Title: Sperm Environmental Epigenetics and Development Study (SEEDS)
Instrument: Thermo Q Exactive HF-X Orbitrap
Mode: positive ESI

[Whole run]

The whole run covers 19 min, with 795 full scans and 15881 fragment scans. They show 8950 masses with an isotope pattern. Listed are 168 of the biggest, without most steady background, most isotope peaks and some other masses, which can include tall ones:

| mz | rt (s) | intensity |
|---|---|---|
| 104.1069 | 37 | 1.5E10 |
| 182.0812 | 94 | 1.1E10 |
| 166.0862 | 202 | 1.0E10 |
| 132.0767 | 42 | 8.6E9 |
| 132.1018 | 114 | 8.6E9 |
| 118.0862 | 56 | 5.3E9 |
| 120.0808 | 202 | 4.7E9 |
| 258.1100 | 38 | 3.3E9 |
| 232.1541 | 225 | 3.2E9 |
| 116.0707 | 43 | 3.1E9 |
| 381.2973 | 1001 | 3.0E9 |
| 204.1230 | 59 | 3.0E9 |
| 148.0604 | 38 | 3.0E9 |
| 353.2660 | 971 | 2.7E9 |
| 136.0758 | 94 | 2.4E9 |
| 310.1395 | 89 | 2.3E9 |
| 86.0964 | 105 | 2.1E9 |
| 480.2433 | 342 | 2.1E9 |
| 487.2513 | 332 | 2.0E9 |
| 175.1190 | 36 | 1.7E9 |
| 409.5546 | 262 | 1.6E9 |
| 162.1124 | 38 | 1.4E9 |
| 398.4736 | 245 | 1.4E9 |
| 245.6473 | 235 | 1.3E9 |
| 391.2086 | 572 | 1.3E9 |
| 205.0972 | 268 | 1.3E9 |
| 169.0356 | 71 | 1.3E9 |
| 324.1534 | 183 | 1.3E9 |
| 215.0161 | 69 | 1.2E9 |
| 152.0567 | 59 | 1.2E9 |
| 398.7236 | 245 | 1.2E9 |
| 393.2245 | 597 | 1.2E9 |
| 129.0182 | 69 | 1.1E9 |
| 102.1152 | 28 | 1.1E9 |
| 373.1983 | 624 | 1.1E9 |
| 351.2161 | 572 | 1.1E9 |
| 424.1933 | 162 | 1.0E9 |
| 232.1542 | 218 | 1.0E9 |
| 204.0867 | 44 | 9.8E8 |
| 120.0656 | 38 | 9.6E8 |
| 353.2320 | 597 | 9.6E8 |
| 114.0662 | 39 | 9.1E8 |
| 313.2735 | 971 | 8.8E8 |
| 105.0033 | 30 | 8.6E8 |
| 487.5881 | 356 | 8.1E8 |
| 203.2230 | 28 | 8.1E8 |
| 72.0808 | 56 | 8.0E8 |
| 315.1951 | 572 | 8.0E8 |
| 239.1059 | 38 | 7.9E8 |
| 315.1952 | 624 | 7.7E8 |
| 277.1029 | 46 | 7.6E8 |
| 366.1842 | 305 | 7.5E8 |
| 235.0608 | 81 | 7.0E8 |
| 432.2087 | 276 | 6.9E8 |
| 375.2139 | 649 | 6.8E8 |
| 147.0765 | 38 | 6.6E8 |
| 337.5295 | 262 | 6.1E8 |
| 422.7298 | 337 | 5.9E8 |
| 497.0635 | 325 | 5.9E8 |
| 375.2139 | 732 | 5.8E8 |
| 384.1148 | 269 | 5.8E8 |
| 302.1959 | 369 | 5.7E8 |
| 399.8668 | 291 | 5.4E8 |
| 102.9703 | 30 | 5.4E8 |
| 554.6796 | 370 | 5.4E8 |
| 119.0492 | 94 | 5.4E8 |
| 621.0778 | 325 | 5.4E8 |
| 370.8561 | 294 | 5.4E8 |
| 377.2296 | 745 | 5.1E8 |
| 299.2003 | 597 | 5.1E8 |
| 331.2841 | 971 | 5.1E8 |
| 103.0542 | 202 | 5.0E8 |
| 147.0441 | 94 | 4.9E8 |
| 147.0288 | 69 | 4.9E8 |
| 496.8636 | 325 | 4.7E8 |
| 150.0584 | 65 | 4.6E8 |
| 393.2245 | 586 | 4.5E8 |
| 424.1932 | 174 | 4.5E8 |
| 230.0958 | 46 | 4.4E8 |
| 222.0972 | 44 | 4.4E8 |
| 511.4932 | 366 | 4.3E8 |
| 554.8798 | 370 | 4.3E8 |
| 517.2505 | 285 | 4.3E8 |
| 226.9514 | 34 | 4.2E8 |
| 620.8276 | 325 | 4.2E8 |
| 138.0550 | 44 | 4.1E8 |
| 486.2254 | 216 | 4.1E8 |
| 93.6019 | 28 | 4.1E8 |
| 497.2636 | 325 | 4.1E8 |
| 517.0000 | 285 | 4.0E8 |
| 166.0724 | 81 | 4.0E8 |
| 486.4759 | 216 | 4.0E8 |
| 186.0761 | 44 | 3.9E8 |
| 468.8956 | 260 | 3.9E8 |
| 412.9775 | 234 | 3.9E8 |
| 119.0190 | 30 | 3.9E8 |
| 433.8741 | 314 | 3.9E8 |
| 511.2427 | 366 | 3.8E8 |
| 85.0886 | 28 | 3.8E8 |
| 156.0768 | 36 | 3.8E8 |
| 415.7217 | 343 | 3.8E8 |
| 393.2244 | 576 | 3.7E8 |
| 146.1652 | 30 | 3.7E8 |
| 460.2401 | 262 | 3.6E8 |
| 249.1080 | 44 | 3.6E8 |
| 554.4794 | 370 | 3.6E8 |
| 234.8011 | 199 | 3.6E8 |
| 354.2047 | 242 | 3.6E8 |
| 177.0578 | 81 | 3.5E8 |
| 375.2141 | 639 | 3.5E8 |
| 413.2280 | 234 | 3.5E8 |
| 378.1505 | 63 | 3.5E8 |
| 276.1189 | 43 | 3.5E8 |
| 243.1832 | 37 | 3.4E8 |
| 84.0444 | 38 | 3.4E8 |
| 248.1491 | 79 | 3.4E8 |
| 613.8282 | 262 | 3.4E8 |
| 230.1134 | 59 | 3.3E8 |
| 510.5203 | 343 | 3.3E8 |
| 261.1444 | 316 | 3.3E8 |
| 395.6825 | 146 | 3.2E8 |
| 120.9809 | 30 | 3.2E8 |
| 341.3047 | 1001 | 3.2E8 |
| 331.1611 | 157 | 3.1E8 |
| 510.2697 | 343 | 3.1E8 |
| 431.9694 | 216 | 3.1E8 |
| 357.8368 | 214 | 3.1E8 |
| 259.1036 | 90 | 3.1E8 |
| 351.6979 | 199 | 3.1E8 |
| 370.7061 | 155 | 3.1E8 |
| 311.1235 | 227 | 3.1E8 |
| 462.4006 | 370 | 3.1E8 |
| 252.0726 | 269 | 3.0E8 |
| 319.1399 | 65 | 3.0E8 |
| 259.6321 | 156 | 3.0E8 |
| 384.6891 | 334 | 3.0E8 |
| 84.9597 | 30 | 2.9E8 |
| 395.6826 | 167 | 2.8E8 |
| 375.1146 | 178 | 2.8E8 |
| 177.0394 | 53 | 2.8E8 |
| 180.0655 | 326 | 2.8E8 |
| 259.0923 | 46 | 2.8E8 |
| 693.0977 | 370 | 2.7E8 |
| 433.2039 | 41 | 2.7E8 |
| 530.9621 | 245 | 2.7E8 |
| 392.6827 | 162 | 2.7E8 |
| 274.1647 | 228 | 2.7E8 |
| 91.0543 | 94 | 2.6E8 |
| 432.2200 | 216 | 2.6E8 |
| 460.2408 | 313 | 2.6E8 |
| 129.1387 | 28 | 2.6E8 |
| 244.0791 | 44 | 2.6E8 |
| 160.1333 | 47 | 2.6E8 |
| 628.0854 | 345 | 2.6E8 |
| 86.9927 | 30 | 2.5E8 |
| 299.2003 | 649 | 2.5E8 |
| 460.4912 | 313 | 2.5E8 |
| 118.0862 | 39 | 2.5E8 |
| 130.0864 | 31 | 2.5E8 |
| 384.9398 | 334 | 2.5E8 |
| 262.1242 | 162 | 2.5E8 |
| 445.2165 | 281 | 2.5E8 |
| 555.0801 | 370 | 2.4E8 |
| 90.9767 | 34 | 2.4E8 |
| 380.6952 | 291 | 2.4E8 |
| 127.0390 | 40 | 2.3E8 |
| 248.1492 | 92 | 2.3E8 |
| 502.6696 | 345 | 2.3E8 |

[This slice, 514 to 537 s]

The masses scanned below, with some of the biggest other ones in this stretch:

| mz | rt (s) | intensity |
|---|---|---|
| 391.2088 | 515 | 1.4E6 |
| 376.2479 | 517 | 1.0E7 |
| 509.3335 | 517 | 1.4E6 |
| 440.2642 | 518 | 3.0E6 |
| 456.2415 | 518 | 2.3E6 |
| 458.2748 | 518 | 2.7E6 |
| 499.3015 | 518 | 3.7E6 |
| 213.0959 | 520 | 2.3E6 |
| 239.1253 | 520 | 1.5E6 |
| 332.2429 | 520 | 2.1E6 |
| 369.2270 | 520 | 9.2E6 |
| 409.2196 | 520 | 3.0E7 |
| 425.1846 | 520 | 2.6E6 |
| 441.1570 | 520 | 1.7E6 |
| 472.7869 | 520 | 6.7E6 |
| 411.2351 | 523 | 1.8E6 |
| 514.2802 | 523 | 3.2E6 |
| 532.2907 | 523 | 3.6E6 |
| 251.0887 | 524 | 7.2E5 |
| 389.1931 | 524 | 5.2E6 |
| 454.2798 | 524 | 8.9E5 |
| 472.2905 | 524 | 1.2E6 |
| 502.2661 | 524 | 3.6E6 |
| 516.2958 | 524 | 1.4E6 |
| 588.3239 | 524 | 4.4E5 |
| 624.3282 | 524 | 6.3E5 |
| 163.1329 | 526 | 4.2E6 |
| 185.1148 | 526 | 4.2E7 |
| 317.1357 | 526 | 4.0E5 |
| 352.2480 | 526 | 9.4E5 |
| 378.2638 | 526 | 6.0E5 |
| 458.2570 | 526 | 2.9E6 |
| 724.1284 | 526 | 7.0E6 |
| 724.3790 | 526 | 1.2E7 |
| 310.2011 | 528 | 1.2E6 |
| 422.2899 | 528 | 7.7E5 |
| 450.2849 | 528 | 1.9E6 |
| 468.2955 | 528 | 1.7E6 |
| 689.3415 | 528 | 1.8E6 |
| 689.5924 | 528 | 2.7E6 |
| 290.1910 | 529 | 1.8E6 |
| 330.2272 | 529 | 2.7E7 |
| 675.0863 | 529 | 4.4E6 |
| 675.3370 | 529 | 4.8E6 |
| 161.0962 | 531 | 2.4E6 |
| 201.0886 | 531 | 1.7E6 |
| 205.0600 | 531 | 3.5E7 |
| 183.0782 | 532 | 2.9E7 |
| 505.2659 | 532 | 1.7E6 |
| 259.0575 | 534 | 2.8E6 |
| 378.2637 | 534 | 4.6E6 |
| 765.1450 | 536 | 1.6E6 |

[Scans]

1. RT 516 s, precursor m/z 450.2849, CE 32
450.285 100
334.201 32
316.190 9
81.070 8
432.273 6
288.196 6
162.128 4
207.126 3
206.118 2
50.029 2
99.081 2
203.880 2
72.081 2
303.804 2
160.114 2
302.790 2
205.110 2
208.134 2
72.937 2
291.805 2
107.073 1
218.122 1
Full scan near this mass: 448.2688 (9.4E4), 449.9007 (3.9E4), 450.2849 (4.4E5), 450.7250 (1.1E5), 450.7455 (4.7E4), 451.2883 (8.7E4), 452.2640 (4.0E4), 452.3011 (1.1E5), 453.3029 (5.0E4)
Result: Best ion formula, uncertain: C25H40NO6+. Estimated probability 0.83.
Peak assignments: 450.285 C25H40NO6+ precursor; 334.201 C19H28NO4+; 316.190 C19H26NO3+; 288.196 C18H26NO2+; 208.134 C12H18NO2+; 207.126 C12H17NO2+•; 206.118 C12H16NO2+; 162.128 C11H16N+; 99.081 C6H11O+; 81.070 C6H9+; 72.081 C4H10N+

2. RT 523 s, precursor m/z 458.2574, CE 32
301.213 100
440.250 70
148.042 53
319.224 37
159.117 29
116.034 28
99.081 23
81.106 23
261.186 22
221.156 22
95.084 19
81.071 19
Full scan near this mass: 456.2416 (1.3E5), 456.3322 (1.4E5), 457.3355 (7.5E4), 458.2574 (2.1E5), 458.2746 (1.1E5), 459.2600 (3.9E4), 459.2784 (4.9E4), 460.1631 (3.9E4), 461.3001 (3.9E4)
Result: Small ions: 159.117 C12H15+, 99.081 C6H11O+, 81.071 C6H9+. Formula: undetermined. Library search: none.

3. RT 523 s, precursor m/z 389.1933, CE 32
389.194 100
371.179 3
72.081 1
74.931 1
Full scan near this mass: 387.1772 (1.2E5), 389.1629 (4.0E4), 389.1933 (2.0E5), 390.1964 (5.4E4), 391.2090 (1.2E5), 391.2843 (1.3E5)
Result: Best ion formula, uncertain: C20H30NaO6+.

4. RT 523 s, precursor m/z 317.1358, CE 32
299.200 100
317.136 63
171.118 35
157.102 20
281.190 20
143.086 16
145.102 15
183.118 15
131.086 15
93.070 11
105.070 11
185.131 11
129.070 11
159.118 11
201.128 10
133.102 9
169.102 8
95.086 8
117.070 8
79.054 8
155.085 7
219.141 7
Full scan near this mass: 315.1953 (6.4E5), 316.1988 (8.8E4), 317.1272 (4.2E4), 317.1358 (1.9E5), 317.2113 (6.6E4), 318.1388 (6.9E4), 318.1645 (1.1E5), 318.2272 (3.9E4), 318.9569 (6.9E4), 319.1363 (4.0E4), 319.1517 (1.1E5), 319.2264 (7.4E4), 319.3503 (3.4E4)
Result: Best ion formula, uncertain: C16H22NaO5+. The call may need more than this one scan.

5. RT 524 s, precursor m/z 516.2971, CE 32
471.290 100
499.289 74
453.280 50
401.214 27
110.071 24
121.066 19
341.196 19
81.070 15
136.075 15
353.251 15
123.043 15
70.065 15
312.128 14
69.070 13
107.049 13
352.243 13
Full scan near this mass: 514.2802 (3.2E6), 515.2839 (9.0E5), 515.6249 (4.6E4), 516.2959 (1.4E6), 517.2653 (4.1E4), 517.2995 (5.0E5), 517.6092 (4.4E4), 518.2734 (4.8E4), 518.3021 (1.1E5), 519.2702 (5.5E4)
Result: The ion is C29H42NO7+. This scan alone may not settle the call.

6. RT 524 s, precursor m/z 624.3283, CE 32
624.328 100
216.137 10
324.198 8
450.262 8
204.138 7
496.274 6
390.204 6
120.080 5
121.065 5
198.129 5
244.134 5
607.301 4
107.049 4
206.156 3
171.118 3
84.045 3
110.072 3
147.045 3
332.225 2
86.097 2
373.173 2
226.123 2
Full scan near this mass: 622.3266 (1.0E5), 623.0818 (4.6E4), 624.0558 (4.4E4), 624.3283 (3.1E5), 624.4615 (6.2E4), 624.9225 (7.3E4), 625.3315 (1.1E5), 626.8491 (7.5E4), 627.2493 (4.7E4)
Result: Neutral losses: NH3 to 607.301. Small ions: 121.065 C8H9O+, 120.080 C8H10N+, 107.049 C7H7O+, 86.097 C5H12N+, 84.045 C4H6NO+. Formula: undetermined. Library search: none.

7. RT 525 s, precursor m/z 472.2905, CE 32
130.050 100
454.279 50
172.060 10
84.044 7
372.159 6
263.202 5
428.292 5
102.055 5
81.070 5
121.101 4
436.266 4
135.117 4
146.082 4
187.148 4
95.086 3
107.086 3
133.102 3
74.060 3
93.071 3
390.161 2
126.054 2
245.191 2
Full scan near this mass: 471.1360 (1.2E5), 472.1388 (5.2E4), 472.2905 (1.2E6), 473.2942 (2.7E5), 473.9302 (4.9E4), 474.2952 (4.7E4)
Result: Best ion formula, uncertain: C24H42NO8+. This ion alone may not settle the call. Estimated probability 0.69.
Peak assignments: 454.279 C24H40NO7+; 263.202 C17H27O2+; 172.060 C7H10NO4+; 130.050 C5H8NO3+; 121.101 C9H13+; 102.055 C4H8NO2+; 84.044 C4H6NO+; 81.070 C6H9+

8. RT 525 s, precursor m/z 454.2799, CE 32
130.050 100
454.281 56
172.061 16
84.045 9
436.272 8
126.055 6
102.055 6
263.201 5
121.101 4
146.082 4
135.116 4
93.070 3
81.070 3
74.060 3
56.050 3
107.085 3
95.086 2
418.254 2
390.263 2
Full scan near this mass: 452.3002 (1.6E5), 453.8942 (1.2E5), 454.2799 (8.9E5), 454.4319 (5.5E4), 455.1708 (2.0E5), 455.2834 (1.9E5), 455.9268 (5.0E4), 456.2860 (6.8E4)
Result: Elutes with scan 7, which has this ion among its fragments, so it may be a piece broken off in the ion source. From this scan alone: Best ion formula, uncertain: C24H40NO7+. Estimated probability 0.76.
Peak assignments: 454.281 C24H40NO7+ precursor; 263.201 C17H27O2+; 172.061 C7H10NO4+; 146.082 C6H12NO3+; 130.050 C5H8NO3+; 126.055 C6H8NO2+; 121.101 C9H13+; 102.055 C4H8NO2+; 84.045 C4H6NO+

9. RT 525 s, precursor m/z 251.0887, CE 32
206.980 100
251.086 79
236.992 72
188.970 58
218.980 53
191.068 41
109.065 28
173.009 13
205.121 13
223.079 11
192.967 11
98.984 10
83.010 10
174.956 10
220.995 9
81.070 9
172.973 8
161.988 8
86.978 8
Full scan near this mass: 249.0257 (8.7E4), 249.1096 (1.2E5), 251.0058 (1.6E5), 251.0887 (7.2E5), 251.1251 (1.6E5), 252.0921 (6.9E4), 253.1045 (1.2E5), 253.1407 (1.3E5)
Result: Neutral losses: C2H4O2 to 191.068. Small ions: 109.065 C7H9O+, 81.070 C6H9+. Formula: undetermined. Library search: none.

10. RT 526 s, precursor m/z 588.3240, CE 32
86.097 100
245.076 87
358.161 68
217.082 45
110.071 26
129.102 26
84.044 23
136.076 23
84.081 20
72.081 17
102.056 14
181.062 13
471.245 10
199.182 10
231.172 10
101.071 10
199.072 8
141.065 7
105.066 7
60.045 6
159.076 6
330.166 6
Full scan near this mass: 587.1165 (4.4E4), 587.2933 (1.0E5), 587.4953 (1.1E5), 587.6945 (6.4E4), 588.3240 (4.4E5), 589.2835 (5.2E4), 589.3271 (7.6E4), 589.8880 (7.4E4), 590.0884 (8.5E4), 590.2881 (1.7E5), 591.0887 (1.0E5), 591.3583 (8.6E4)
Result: C26H46N5O10+; most likely C26H45N5O10 as [M+H]+. No structure assigned. Estimated probability 0.98.
Peak assignments: 471.245 C21H35N4O8+; 358.161 C15H24N3O7+; 330.166 C14H24N3O6+; 245.076 C9H13N2O6+; 217.082 C8H13N2O5+; 199.072 C8H11N2O4+; 181.062 C8H9N2O3+; 159.076 C6H11N2O3+; 141.065 C6H9N2O2+; 136.076 C8H10NO+; 129.102 C6H13N2O+; 110.071 C5H8N3+; 105.066 C3H9N2O2+; 102.056 C4H8NO2+; 101.071 C4H9N2O+; 86.097 C5H12N+; 84.081 C5H10N+; 84.044 C4H6NO+; 72.081 C4H10N+; 60.045 C2H6NO+

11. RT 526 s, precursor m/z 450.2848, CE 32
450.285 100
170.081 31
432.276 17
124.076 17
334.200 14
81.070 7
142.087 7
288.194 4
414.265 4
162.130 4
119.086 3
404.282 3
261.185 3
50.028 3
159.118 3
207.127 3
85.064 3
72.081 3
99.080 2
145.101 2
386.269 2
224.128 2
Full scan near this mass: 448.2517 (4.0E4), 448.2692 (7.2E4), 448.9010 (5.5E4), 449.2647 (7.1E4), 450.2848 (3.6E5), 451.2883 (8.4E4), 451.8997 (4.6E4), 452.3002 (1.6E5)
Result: The ion is C25H40NO6+. Estimated probability 0.98.
Peak assignments: 450.285 C25H40NO6+ precursor; 432.276 C25H38NO5+; 414.265 C25H36NO4+; 386.269 C24H36NO3+; 334.200 C19H28NO4+; 261.185 C17H25O2+; 224.128 C12H18NO3+; 170.081 C8H12NO3+; 159.118 C12H15+; 145.101 C11H13+; 142.087 C7H12NO2+; 124.076 C7H10NO+; 119.086 C9H11+; 99.080 C6H11O+; 85.064 C5H9O+; 81.070 C6H9+; 72.081 C4H10N+

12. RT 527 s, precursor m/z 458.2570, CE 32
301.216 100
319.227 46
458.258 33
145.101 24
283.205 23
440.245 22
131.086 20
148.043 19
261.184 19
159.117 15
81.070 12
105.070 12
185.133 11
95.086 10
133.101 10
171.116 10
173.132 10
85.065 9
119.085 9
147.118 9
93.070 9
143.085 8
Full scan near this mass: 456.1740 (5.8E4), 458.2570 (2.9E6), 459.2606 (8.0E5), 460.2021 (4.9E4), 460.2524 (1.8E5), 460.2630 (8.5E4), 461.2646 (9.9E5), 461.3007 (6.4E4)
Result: The ion is C23H40NO6S+. Estimated probability 0.99.
Peak assignments: 458.258 C23H40NO6S+ precursor; 440.245 C23H38NO5S+; 319.227 C20H31O3+; 301.216 C20H29O2+; 283.205 C20H27O+; 261.184 C17H25O2+; 185.133 C14H17+; 173.132 C13H17+; 171.116 C13H15+; 159.117 C12H15+; 148.043 C5H10NO2S+; 147.118 C11H15+; 145.101 C11H13+; 143.085 C11H11+; 133.101 C10H13+; 131.086 C10H11+; 119.085 C9H11+; 105.070 C8H9+; 95.086 C7H11+; 93.070 C7H9+; 85.065 C5H9O+; 81.070 C6H9+

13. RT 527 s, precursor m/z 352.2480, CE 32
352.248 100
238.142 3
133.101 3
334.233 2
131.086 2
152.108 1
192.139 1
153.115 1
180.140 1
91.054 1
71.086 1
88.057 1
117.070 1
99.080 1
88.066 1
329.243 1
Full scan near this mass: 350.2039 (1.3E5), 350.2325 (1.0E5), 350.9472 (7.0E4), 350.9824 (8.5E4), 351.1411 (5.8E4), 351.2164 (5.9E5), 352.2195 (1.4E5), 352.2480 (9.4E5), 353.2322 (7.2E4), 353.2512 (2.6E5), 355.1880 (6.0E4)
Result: The ion is C20H34NO4+. Estimated probability 0.99.
Peak assignments: 352.248 C20H34NO4+ precursor; 192.139 C12H18NO+; 152.108 C9H14NO+; 133.101 C10H13+; 131.086 C10H11+; 117.070 C9H9+; 99.080 C6H11O+; 91.054 C7H7+; 71.086 C5H11+

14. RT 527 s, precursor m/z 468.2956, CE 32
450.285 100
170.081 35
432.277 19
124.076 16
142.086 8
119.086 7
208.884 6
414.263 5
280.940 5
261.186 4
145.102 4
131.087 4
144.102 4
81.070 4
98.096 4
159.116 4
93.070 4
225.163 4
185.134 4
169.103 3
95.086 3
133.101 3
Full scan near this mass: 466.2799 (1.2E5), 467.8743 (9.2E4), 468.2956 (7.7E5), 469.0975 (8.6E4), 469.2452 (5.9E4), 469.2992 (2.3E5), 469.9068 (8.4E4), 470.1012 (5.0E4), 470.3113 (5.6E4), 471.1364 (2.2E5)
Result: The ion is C25H42NO7+. Estimated probability 0.97.
Peak assignments: 450.285 C25H40NO6+; 414.263 C25H36NO4+; 261.186 C17H25O2+; 170.081 C8H12NO3+; 145.102 C11H13+; 144.102 C7H14NO2+; 142.086 C7H12NO2+; 124.076 C7H10NO+; 119.086 C9H11+; 81.070 C6H9+

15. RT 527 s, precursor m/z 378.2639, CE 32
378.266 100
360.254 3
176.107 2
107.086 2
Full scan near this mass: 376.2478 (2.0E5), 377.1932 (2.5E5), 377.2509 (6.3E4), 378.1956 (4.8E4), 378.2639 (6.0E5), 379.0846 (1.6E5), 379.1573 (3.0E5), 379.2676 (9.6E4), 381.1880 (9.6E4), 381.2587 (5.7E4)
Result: The ion is C22H36NO4+. Estimated probability 0.99.
Peak assignments: 378.266 C22H36NO4+ precursor; 360.254 C22H34NO3+; 176.107 C11H14NO+; 107.086 C8H11+

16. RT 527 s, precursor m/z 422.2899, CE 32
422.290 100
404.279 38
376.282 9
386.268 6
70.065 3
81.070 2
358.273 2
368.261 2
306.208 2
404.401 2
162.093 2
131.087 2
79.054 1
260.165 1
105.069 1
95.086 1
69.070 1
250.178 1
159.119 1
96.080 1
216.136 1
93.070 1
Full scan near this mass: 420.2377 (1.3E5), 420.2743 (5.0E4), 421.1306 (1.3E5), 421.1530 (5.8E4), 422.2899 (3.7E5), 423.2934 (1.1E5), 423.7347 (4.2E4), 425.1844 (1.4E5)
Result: The ion is C24H40NO5+. Estimated probability 0.99.
Peak assignments: 422.290 C24H40NO5+ precursor; 404.279 C24H38NO4+; 386.268 C24H36NO3+; 306.208 C18H28NO3+; 81.070 C6H9+; 70.065 C4H8N+

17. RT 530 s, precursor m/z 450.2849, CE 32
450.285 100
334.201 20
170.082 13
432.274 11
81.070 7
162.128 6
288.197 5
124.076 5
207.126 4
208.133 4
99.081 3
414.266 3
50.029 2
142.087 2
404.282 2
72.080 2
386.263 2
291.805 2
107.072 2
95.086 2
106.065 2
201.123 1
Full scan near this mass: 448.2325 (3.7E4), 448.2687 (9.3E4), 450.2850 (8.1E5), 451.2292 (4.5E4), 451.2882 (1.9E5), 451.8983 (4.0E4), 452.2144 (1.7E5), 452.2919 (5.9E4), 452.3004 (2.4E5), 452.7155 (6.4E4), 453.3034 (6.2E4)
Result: Comes out with scan 14, whose fragments include this mass, so it may be a piece broken off in the ion source. Going by this scan only: Best ion formula, uncertain: C25H40NO6+. Estimated probability 0.83.
Peak assignments: 450.285 C25H40NO6+ precursor; 432.274 C25H38NO5+; 414.266 C25H36NO4+; 334.201 C19H28NO4+; 208.133 C12H18NO2+; 207.126 C12H17NO2+•; 170.082 C8H12NO3+; 162.128 C11H16N+; 124.076 C7H10NO+; 106.065 C7H8N+; 99.081 C6H11O+; 95.086 C7H11+; 81.070 C6H9+; 72.080 C4H10N+

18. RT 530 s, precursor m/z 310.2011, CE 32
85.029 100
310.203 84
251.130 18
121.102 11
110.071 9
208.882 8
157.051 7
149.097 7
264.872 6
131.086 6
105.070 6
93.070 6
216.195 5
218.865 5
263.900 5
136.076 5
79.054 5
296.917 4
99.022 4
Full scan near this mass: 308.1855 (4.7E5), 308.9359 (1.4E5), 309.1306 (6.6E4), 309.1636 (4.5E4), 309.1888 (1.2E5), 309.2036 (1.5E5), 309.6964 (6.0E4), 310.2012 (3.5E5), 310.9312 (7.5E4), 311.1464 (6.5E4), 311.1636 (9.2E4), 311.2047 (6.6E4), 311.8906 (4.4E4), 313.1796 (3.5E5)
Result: The ion is C17H28NO4+. Estimated probability 1.00. Likely class: Fatty Acyls.
Peak assignments: 310.203 C17H28NO4+ precursor; 157.051 C7H9O4+; 149.097 C10H13O+; 136.076 C8H10NO+; 131.086 C10H11+; 121.102 C9H13+; 105.070 C8H9+; 93.070 C7H9+; 85.029 C4H5O2+; 79.054 C6H7+

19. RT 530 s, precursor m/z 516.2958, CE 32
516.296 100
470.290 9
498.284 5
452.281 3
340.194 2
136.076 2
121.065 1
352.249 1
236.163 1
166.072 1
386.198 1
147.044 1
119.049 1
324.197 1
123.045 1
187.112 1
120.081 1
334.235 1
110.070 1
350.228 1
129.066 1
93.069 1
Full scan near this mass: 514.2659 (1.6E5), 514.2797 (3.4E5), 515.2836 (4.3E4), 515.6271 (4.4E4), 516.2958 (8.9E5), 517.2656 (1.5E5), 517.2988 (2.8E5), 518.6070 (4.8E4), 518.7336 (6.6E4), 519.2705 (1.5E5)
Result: C29H42NO7+; most likely C29H41NO7 as [M+H]+. No structure assigned. Estimated probability 0.91.
Peak assignments: 516.296 C29H42NO7+ precursor; 498.284 C29H40NO6+; 470.290 C28H40NO5+; 452.281 C28H38NO4+; 386.198 C22H28NO5+; 352.249 C20H34NO4+; 187.112 C13H15O+; 166.072 C5H12NO5+; 147.044 C9H7O2+; 136.076 C8H10NO+; 123.045 C7H7O2+; 121.065 C8H9O+; 120.081 C8H10N+; 119.049 C8H7O+; 93.069 C7H9+

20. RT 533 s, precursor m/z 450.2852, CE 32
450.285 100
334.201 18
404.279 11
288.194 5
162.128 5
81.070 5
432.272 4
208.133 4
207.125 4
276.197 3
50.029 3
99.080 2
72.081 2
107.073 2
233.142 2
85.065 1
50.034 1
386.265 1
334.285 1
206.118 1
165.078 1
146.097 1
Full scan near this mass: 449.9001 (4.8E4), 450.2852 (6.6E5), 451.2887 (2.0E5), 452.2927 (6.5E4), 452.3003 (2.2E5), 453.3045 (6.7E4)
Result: Elutes with scan 14, which has this ion among its fragments, so it may be a piece broken off in the ion source. Going by this scan only: Best ion formula, uncertain: C25H40NO6+. Estimated probability 0.83.
Peak assignments: 450.285 C25H40NO6+ precursor; 404.279 C24H38NO4+; 334.201 C19H28NO4+; 276.197 C17H26NO2+; 208.133 C12H18NO2+; 207.125 C12H17NO2+•; 206.118 C12H16NO2+; 162.128 C11H16N+; 146.097 C10H12N+; 107.073 C7H9N+•; 99.080 C6H11O+; 85.065 C5H9O+; 81.070 C6H9+; 72.081 C4H10N+

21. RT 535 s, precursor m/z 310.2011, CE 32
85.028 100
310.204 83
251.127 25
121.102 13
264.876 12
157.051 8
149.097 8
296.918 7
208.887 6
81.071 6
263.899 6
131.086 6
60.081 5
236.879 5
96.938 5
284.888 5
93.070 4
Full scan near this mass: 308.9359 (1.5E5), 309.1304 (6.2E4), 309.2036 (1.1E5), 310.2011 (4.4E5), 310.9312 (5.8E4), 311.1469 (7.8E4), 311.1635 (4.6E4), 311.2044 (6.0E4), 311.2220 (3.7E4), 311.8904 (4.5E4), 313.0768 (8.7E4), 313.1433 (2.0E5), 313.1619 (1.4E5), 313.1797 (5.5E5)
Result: CAR 10:3, C17H27NO4, [M+H]+; acylcarnitine by its class-specific fragments.
Peak assignments: 310.204 C17H28NO4+ precursor; 251.127 C14H19O4+; 149.097 C10H13O+; 131.086 C10H11+; 121.102 C9H13+; 85.028 C4H5O2+; 81.071 C6H9+; 60.081 C3H10N+

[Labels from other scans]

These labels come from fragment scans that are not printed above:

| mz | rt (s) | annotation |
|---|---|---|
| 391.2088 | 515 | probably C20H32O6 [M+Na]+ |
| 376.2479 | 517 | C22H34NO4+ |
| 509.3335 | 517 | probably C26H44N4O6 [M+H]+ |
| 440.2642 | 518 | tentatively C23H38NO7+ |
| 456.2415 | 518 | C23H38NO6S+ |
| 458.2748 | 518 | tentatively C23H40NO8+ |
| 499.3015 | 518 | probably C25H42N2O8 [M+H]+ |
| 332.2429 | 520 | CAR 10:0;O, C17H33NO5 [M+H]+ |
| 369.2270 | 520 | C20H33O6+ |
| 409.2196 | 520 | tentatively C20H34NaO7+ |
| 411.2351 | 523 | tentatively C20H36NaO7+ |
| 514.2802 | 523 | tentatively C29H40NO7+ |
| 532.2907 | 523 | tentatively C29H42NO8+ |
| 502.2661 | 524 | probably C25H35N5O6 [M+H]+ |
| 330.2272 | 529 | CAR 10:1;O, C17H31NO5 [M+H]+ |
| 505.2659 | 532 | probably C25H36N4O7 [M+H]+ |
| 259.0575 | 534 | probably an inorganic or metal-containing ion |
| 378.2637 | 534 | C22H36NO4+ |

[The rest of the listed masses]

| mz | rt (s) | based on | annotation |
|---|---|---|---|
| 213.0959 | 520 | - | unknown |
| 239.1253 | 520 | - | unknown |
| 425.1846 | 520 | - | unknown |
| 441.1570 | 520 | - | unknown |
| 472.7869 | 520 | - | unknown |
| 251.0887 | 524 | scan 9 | unknown |
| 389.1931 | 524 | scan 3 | tentatively C20H30NaO6+ |
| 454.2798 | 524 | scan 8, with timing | C24H40NO7+, probably an in-source fragment of the molecule that gives 472.2905 (tentatively C24H42NO8+) |
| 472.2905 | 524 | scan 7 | tentatively C24H42NO8+ |
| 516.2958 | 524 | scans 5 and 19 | probably C29H41NO7 [M+H]+ |
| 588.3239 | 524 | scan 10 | probably C26H45N5O10 [M+H]+ |
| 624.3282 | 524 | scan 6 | unknown |
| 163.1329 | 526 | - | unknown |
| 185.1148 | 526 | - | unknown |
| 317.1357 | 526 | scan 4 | tentatively C16H22NaO5+ |
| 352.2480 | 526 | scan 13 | C20H34NO4+ |
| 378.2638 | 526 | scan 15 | C22H36NO4+ |
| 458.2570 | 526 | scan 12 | C23H40NO6S+ |
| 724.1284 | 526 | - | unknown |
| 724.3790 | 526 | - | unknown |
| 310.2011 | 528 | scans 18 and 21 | CAR 10:3, C17H27NO4 [M+H]+ |
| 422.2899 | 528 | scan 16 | C24H40NO5+ |
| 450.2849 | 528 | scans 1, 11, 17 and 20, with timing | C25H40NO6+, probably an in-source fragment of the molecule that gives 468.2955 (C25H42NO7+) |
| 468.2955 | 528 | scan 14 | C25H42NO7+ |
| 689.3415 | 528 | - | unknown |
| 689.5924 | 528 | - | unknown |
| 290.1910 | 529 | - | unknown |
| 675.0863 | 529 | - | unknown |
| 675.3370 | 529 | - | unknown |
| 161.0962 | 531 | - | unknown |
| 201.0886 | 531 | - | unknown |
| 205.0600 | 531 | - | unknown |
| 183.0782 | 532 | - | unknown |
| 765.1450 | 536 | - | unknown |